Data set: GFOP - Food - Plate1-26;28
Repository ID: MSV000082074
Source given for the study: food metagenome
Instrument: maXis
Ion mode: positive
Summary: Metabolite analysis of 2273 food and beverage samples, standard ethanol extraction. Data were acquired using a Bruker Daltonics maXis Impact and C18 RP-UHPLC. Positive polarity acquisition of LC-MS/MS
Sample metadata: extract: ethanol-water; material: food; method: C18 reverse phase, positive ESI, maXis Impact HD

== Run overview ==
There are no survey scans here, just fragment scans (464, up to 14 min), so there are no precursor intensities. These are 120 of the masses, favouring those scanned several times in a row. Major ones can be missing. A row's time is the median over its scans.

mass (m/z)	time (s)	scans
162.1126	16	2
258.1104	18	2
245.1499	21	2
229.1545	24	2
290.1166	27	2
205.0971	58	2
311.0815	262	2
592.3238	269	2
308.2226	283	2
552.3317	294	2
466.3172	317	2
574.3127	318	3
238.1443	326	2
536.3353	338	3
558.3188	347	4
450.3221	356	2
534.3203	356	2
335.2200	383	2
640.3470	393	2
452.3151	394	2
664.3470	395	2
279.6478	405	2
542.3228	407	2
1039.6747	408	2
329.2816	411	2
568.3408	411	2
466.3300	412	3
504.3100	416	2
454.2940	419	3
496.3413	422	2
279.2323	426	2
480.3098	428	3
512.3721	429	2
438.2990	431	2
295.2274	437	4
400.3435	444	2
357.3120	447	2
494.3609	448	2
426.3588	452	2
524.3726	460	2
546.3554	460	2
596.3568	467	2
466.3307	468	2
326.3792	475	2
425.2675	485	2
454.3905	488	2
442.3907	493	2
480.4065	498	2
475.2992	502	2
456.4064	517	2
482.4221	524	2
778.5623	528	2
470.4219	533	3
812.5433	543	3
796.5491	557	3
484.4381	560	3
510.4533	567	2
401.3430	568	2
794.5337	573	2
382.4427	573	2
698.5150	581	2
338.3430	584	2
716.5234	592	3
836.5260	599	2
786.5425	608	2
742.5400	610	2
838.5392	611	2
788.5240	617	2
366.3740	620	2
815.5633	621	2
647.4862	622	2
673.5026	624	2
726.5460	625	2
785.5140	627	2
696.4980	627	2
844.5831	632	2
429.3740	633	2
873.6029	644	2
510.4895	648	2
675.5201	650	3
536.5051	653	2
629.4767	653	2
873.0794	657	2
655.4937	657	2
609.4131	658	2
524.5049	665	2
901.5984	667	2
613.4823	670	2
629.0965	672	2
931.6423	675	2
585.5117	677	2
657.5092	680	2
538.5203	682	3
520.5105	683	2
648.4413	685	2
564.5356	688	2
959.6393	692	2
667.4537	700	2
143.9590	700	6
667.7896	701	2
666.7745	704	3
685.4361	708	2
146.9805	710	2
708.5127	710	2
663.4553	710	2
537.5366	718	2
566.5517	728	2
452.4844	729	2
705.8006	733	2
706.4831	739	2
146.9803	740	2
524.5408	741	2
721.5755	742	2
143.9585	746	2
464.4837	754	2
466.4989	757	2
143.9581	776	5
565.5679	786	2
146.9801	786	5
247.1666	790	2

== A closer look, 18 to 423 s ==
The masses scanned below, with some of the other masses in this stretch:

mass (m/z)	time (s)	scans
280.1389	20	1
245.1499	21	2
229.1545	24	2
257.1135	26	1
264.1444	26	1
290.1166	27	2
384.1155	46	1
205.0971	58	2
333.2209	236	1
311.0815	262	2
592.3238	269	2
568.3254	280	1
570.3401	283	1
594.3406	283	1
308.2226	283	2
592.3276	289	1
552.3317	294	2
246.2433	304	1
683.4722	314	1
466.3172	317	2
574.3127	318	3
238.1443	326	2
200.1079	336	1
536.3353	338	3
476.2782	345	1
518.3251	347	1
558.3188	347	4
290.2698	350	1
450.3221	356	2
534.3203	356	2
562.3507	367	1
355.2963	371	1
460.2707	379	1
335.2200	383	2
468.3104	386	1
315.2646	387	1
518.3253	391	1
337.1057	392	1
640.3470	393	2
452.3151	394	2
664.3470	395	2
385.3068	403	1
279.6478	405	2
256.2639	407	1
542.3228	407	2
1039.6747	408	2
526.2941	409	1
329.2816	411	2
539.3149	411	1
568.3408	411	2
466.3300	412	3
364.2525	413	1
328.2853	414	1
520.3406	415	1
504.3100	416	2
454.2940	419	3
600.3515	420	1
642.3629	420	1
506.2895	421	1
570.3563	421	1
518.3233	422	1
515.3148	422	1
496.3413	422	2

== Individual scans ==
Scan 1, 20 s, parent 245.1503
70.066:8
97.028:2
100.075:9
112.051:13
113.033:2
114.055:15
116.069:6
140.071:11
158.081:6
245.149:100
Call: Ion C11H21N2O4+, likely [M]+ of C11H21N2O4; structure open.
Structure candidates for C11H21N2O4 [M]+, most likely first:
- C[N+](C)(C)C(CO)C(=O)N1CCCC1C(=O)O (in silico), p=18%
- none of these, p=82%
Peaks:
- 245.149: precursor
- 158.081: C7H12NO3+ (loss of C4H9NO)
- 140.071: C7H10NO2+
- 114.055: C5H8NO2+
- 100.075: C5H10NO+
- 97.028: C5H5O2+
- 70.066: C4H8N+

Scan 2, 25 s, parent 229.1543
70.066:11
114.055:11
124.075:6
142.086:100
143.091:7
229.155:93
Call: [M]+ of C11H21N2O3; best candidate, uncertain: Tmap, CC(C(=O)N1CCCC1C(=O)[O-])[N+](C)(C)C.
Structure candidates, most likely first:
- Tmap, CC(C(=O)N1CCCC1C(=O)[O-])[N+](C)(C)C as [M]+, p=69%
- C[N+](C)(C)CCC(=O)N1CCCC1C(=O)O as [M]+ (in silico), p=3%
- none of these, p=28%
Peaks:
- 229.155: precursor
- 142.086: C7H12NO2+ (loss of C4H9NO)
- 114.055: C5H8NO2+
- 70.066: C4H8N+

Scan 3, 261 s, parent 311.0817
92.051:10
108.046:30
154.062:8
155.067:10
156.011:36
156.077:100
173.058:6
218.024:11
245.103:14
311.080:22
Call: [M+H]+ of C12H14N4O4S, probably Sulfadimethoxine, COc1cc(NS(=O)(=O)c2ccc(N)cc2)nc(OC)n1.
Structure candidates for C12H14N4O4S [M+H]+, most likely first:
- Sulfadimethoxine, COc1cc(NS(=O)(=O)c2ccc(N)cc2)nc(OC)n1, p=78%
- sulphamoprine, COc1cc(OC)nc(NS(=O)(=O)c2ccc(N)cc2)n1, p=9%
- Sulfadoxine, COc1ncnc(NS(=O)(=O)c2ccc(N)cc2)c1OC, p=5%
- none of these, p=8%
Peaks:
- 311.080: precursor
- 245.103: C12H13N4O2+ (loss of H2O2S)
- 218.024: C6H8N3O4S+ (*S(=O)(=O)Nc1cc(OC)nc(OC)n1)
- 156.077: C6H10N3O2+ (*Nc1cc(OC)nc(OC)n1)
- 156.011: C6H6NO2S+ (*S(=O)(=O)c1ccc(N)cc1)
- 154.062: C6H8N3O2+ (*Nc1cc(OC)nc(OC)n1)
- 108.046: C6H6NO+

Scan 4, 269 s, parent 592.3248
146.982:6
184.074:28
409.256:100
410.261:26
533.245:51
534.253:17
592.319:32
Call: A weak lead: LPC 18:1;O3, C26H52NO10P, [M+Na]+. This ion alone may not settle the call.
Peaks:
- 592.319: precursor
- 409.256: C21H38NaO6+
- 146.982: C2H5NaO4P+

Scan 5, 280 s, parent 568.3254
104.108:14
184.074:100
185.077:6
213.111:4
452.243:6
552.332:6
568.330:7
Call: A weak lead: PC 18:1;O2, C26H50NO10P, [M+H]+.
Peaks:
- 568.330: precursor
- 452.243: C20H39NO8P+
- 104.108: C5H14NO+

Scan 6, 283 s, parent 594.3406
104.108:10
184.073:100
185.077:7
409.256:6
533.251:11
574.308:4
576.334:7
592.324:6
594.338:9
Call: Ion C28H53NO10P+, likely [M+H]+ of C28H52NO10P; structure open.
Structure candidates for C28H52NO10P [M+H]+, most likely first:
- CCCCCC(O)C=CC1C(O)CC(O)C1CC=CCCCC(=O)OC(CO)COP(=O)([O-])OCC[N+](C)(C)C (in silico), p=7%
- CCCCCC(O)C=CC1C2CC(OO2)C1CCCCCCC(=O)OC(CO)COP(=O)([O-])OCC[N+](C)(C)C (in silico), p=3%
- none of these, p=90%
Peaks:
- 594.338: precursor
- 576.334: C28H51NO9P+ (loss of H2O)
- 104.108: C5H14NO+

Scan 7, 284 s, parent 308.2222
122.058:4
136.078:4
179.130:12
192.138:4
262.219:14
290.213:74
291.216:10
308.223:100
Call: Ion C18H30NO3+, likely [M+H]+ of C18H29NO3; structure open. A better scan would help confirm this.
Peaks:
- 308.223: precursor
- 290.213: C18H28NO2+ (loss of H2O)

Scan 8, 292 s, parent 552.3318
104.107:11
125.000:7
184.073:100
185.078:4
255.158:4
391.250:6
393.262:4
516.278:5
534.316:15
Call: A weak lead: LPC 18:2;O2, C26H50NO9P, [M+H]+.
Peaks:
- 391.250: C23H35O5+
- 255.158: C14H23O4+
- 125.000: C2H6O4P+
- 104.107: C5H14NO+

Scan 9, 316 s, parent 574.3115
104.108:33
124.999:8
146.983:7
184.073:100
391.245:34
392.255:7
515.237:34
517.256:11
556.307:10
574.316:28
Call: Mass differences fit C3H9N to 515.237. Small ions: 104.108 C5H14NO+. Possible markers: 104.108 (choline).

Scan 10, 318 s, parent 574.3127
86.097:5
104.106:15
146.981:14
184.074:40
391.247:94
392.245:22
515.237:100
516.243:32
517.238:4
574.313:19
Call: A weak lead: PC 18:1;O, C26H50NO9P, [M+Na]+.
Peaks:
- 574.313: precursor
- 515.237: C23H41NaO9P+ (loss of C3H9N)
- 146.981: C3HNO6+•
- 104.106: C5H14NO+
- 86.097: C5H12N+

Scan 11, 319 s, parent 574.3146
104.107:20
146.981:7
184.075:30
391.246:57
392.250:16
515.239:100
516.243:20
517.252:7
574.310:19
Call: A weak lead: PC 18:1;O, C26H50NO9P, [M+Na]+.
Peaks:
- 574.310: precursor
- 517.252: C23H43NaO9P+ (loss of C3H7N)
- 515.239: C23H41NaO9P+ (loss of C3H9N)
- 391.246: C21H36NaO5+
- 104.107: C5H14NO+

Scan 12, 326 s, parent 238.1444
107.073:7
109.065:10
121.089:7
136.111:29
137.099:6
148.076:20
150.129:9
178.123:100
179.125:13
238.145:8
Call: Ion C13H20NO3+, likely [M+H]+ of C13H19NO3; structure open.
Peaks:
- 238.145: precursor
- 178.123: C11H16NO+ (loss of C2H4O2)
- 150.129: C10H16N+ (loss of C3H4O3)
- 148.076: C9H10NO+ (loss of C4H10O2)
- 109.065: C7H9O+

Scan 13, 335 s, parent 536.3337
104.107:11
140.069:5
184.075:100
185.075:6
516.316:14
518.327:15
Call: The ion is C26H51NO8P+. A better scan would help confirm this.

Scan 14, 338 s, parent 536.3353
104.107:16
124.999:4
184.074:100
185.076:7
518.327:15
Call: Probably PC 18:1, C26H50NO8P, as [M+H]+.
Peaks:
- 518.327: C26H49NO7P+ (loss of H2O)
- 104.107: C5H14NO+

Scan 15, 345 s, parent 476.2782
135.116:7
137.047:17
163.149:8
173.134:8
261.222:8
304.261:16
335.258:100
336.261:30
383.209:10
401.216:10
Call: The ion is C23H43NO7P+. Likely class: Glycerophospholipids.
Peaks:
- 335.258: C21H35O3+
- 261.222: C18H29O+
- 173.134: C13H17+
- 163.149: C12H19+
- 137.047: C7H7NO2+•

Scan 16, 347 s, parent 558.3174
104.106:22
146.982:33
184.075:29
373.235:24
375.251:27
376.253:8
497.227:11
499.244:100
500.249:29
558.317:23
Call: Lipid PC 18:1 (C26H50NO8P, [M+Na]+); chains and positions are not fixed.
Peaks:
- 558.317: precursor
- 499.244: C23H41NaO8P+ (loss of C3H9N)
- 375.251: C21H36NaO4+
- 146.982: C2H5NaO4P+
- 104.106: C5H14NO+

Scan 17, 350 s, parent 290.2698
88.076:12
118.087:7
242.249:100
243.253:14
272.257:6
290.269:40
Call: Ion C16H36NO3+, likely [M+H]+ of C16H35NO3; structure open.
Structure candidates for C16H35NO3 [M+H]+, most likely first:
- N,N-bis(2-hydroxyethyl)dodecan-1-amine oxide, CCCCCCCCCCCC[N+]([O-])(CCO)CCO, p=46%
- none of these, p=54%
Peaks:
- 290.269: precursor
- 242.249: C15H32NO+ (loss of CH4O2)
- 118.087: C5H12NO2+
- 88.076: C4H10NO+

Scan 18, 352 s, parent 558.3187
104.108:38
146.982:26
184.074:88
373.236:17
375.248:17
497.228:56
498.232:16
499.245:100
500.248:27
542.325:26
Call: Ion C26H50NNaO8P+, likely [M+Na]+ of C26H50NO8P; structure open. Likely class: Glycerophospholipids.
Peaks:
- 499.245: C23H41NaO8P+ (loss of C3H9N)
- 146.982: C2H5NaO4P+
- 104.108: C5H14NO+

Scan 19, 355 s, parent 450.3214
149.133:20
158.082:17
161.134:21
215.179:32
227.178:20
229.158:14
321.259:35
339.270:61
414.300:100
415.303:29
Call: [M+H]+ of C26H43NO5: Glycoursodeoxycholic acid, CC(CCC(=O)NCC(=O)O)C1CCC2C3C(O)CC4CC(O)CCC4(C)C3CCC12C, or an isomer much like it.
Structure candidates for C26H43NO5 [M+H]+, most likely first:
- Glycoursodeoxycholic acid, CC(CCC(=O)NCC(=O)O)C1CCC2C3C(O)CC4CC(O)CCC4(C)C3CCC12C, p=40%
- glycodeoxycholic acid, CC(CCC(=O)NCC(=O)O)C1CCC2C3CCC4CC(O)CCC4(C)C3CC(O)C12C, p=3%
- none of these, p=57%
Peaks:
- 414.300: C26H40NO3+ (loss of 2 H2O)
- 339.270: C24H35O+
- 321.259: C24H33+
- 229.158: C16H21O+
- 161.134: C12H17+
- 158.082: C7H12NO3+
- 149.133: C11H17+

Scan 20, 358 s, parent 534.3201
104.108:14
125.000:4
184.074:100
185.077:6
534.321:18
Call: A weak lead: PC 18:2, C26H48NO8P, [M+H]+.
Peaks:
- 534.321: precursor
- 125.000: C2H6O4P+
- 104.108: C5H14NO+

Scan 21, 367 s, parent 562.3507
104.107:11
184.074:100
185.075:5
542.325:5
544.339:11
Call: Probably PC 20:2, C28H52NO8P, as [M+H]+.
Peaks:
- 544.339: C28H51NO7P+ (loss of H2O)
- 104.107: C5H14NO+

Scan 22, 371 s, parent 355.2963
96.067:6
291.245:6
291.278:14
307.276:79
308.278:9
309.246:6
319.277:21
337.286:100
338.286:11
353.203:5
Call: Ion C20H39N2O3+, likely [M+H]+ of C20H38N2O3; structure open.
Peaks:
- 337.286: C20H37N2O2+ (loss of H2O)
- 319.277: C20H35N2O+ (loss of 2 H2O)
- 307.276: C19H35N2O+ (loss of CH4O2)
- 291.245: C18H31N2O+

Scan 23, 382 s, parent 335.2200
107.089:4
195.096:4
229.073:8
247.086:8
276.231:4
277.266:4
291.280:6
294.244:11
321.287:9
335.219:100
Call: The ion is C18H32NaO4+. A better scan would help confirm this.

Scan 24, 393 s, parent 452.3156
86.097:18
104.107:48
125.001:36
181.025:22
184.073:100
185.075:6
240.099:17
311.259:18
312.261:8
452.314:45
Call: Ion C22H47NO6P+, likely [M+H]+ of C22H46NO6P; structure open. Likely class: Glycerophospholipids.
Peaks:
- 452.314: precursor
- 311.259: C19H35O3+
- 240.099: C8H19NO5P+
- 125.001: C2H6O4P+
- 104.107: C5H14NO+
- 86.097: C5H12N+

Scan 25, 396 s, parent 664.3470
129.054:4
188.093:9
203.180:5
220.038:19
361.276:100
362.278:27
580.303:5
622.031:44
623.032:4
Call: Ion C31H55NO12P+, likely [M+H]+ of C31H54NO12P; structure open.
Structure candidates for C31H54NO12P [M+H]+, most likely first:
- CCCCCC=CCC=CCC=CCC=CCCCC(=O)OC(CO)COP(=O)(O)OCCNCC1(O)OCC(O)C(O)C1O (in silico), p=15%
- CCCCCC=CCC=CCC=CCC=CCCCC(=O)OCC(O)COP(=O)(O)OCCNCC1(O)OCC(O)C(O)C1O (in silico), p=6%
- none of these, p=79%
Peaks:
- 580.303: C30H47NO8P+
- 361.276: C23H37O3+
- 220.038: C7H11NO5P+
- 203.180: C15H23+
- 188.093: C8H14NO4+
- 129.054: C6H9O3+

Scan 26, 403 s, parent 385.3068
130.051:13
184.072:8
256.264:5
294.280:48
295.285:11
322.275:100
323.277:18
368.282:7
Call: Tentative composition C21H41N2O4+. Likely class: Carboxylic acids and derivatives.
Peaks:
- 368.282: C21H38NO4+ (loss of NH3)
- 322.275: C20H36NO2+ (loss of CH5NO2)
- 294.280: C19H36NO+ (loss of C2H5NO3)
- 256.264: C16H34NO+
- 130.051: C5H8NO3+

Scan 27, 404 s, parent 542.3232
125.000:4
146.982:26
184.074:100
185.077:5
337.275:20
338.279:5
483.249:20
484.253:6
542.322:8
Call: Tentative composition C26H50NNaO7P+. Likely class: Glycerophospholipids.
Peaks:
- 542.322: precursor
- 483.249: C23H41NaO7P+ (loss of C3H9N)
- 337.275: C21H37O3+
- 146.982: C2H5NaO4P+

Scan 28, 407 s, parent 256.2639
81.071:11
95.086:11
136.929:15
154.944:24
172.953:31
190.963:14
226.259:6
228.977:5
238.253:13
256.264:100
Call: Mass differences fit H2O to 238.253.

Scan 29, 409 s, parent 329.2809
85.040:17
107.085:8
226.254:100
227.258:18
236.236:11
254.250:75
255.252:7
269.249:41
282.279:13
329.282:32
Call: Mass differences fit C2H5NO2 to 254.250. Candidate ion formulas, none certain: C18H37N2O3+ 0.64. The first would be C18H36N2O3 as [M+H]+. Under C18H37N2O3+: fragment formulas: 269.249 C17H33O2+, 254.250 C16H32NO+, 226.254 C15H32N+, 107.085 C8H11+, 85.040 C3H5N2O+.

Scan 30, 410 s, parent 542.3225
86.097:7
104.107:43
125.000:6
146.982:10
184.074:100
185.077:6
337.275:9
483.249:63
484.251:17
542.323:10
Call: The ion is C26H50NNaO7P+. Likely class: Glycerophospholipids.
Peaks:
- 483.249: C23H41NaO7P+ (loss of C3H9N)
- 337.275: C21H37O3+
- 146.982: C2H5NaO4P+
- 104.107: C5H14NO+
- 86.097: C5H12N+

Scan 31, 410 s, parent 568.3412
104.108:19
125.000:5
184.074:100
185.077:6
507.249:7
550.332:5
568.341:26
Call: lysophosphatidylcholine; LPC 22:6; C30H50NO7P; [M+H]+.
Peaks:
- 568.341: precursor
- 550.332: C30H49NO6P+ (loss of H2O)
- 125.000: C2H6O4P+
- 104.108: C5H14NO+

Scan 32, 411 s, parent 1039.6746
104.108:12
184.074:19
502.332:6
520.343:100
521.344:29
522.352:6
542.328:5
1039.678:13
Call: Tentative composition C52H101N2O14P2+. Much of the strong signal is not assigned to this ion.

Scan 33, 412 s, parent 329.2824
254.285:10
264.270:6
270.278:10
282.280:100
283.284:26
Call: Candidate ion formulas, none certain: C18H37N2O3+ 0.16.

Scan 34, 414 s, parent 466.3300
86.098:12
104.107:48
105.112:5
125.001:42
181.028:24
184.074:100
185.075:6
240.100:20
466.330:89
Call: Ion C23H49NO6P+, likely [M+H]+ of C23H48NO6P; structure open.
Peaks:
- 466.330: precursor
- 240.100: C8H19NO5P+
- 125.001: C2H6O4P+
- 104.107: C5H14NO+

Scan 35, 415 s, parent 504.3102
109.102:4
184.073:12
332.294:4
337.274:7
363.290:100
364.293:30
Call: The ion is C25H47NO7P+.
Peaks:
- 363.290: C23H39O3+
- 337.274: C21H37O3+
- 332.294: C22H38NO+
- 109.102: C8H13+

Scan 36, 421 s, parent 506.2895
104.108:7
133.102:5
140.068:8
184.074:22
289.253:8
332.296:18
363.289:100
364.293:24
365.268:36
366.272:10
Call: The ion is C24H45NO8P+.
Peaks:
- 365.268: C22H37O4+
- 363.289: C23H39O3+
- 332.296: C22H38NO+
- 289.253: C20H33O+
- 133.102: C10H13+
- 104.108: C5H14NO+

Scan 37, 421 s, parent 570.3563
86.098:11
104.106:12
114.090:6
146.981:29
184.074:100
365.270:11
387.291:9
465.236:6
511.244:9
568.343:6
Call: The ion is C30H53NO7P+.
Peaks:
- 387.291: C25H39O3+
- 365.270: C22H37O4+

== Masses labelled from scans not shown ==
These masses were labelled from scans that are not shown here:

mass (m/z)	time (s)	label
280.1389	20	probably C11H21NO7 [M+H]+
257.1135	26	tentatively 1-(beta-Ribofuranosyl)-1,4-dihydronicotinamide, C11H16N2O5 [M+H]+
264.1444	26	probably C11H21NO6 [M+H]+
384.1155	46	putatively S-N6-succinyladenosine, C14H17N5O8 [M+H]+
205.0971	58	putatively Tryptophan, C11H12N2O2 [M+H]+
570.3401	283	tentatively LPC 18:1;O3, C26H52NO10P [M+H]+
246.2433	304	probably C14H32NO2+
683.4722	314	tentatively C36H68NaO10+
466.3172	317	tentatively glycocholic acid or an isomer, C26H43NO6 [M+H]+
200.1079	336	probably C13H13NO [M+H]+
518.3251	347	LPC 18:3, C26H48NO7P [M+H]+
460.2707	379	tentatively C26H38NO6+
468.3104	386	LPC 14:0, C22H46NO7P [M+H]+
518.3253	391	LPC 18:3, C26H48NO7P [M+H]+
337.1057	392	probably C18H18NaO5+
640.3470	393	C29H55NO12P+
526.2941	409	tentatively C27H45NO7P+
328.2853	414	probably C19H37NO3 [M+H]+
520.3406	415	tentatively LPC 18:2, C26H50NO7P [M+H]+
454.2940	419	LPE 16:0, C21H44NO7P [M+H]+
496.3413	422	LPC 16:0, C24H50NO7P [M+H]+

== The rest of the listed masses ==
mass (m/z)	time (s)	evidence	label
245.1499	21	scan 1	probably C11H21N2O4 [M]+
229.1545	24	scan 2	tentatively Tmap, C11H21N2O3 [M]+
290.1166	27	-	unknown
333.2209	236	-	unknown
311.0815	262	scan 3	likely Sulfadimethoxine, C12H14N4O4S [M+H]+, often an added standard
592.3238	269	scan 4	tentatively LPC 18:1;O3, C26H52NO10P [M+Na]+
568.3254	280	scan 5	tentatively PC 18:1;O2, C26H50NO10P [M+H]+
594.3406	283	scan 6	probably C28H52NO10P [M+H]+
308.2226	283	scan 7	probably C18H29NO3 [M+H]+
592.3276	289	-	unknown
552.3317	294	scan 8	tentatively LPC 18:2;O2, C26H50NO9P [M+H]+
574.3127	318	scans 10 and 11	tentatively PC 18:1;O, C26H50NO9P [M+Na]+
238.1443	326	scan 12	probably C13H19NO3 [M+H]+
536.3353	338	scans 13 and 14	likely PC 18:1, C26H50NO8P [M+H]+
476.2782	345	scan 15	C23H43NO7P+
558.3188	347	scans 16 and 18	PC 18:1, C26H50NO8P [M+Na]+
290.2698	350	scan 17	probably C16H35NO3 [M+H]+
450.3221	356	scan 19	Glycoursodeoxycholic acid or an isomer, C26H43NO5 [M+H]+
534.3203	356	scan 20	tentatively PC 18:2, C26H48NO8P [M+H]+
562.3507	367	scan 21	likely PC 20:2, C28H52NO8P [M+H]+
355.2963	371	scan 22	probably C20H38N2O3 [M+H]+
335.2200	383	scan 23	probably C18H32NaO4+
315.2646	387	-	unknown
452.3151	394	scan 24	probably C22H46NO6P [M+H]+
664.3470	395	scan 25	probably C31H54NO12P [M+H]+
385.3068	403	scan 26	tentatively C21H41N2O4+
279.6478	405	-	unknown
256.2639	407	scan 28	unknown
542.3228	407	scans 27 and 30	tentatively C26H50NNaO7P+
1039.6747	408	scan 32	tentatively C52H101N2O14P2+ (the spectrum may be mixed)
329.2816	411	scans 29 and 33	unknown
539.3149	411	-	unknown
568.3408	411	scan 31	LPC 22:6, C30H50NO7P [M+H]+
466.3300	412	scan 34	probably C23H48NO6P [M+H]+
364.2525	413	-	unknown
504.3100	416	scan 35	C25H47NO7P+
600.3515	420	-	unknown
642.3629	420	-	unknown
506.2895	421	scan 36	C24H45NO8P+
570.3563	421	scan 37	C30H53NO7P+
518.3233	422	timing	probably [M+Na]+ of the molecule that gives 496.3413 (LPC 16:0)
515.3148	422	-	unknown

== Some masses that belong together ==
- At 422 s, 2 masses probably come from one molecule, LPC 16:0 (C24H50NO7P): 496.3413 [M+H]+ and 518.3233 [M+Na]+.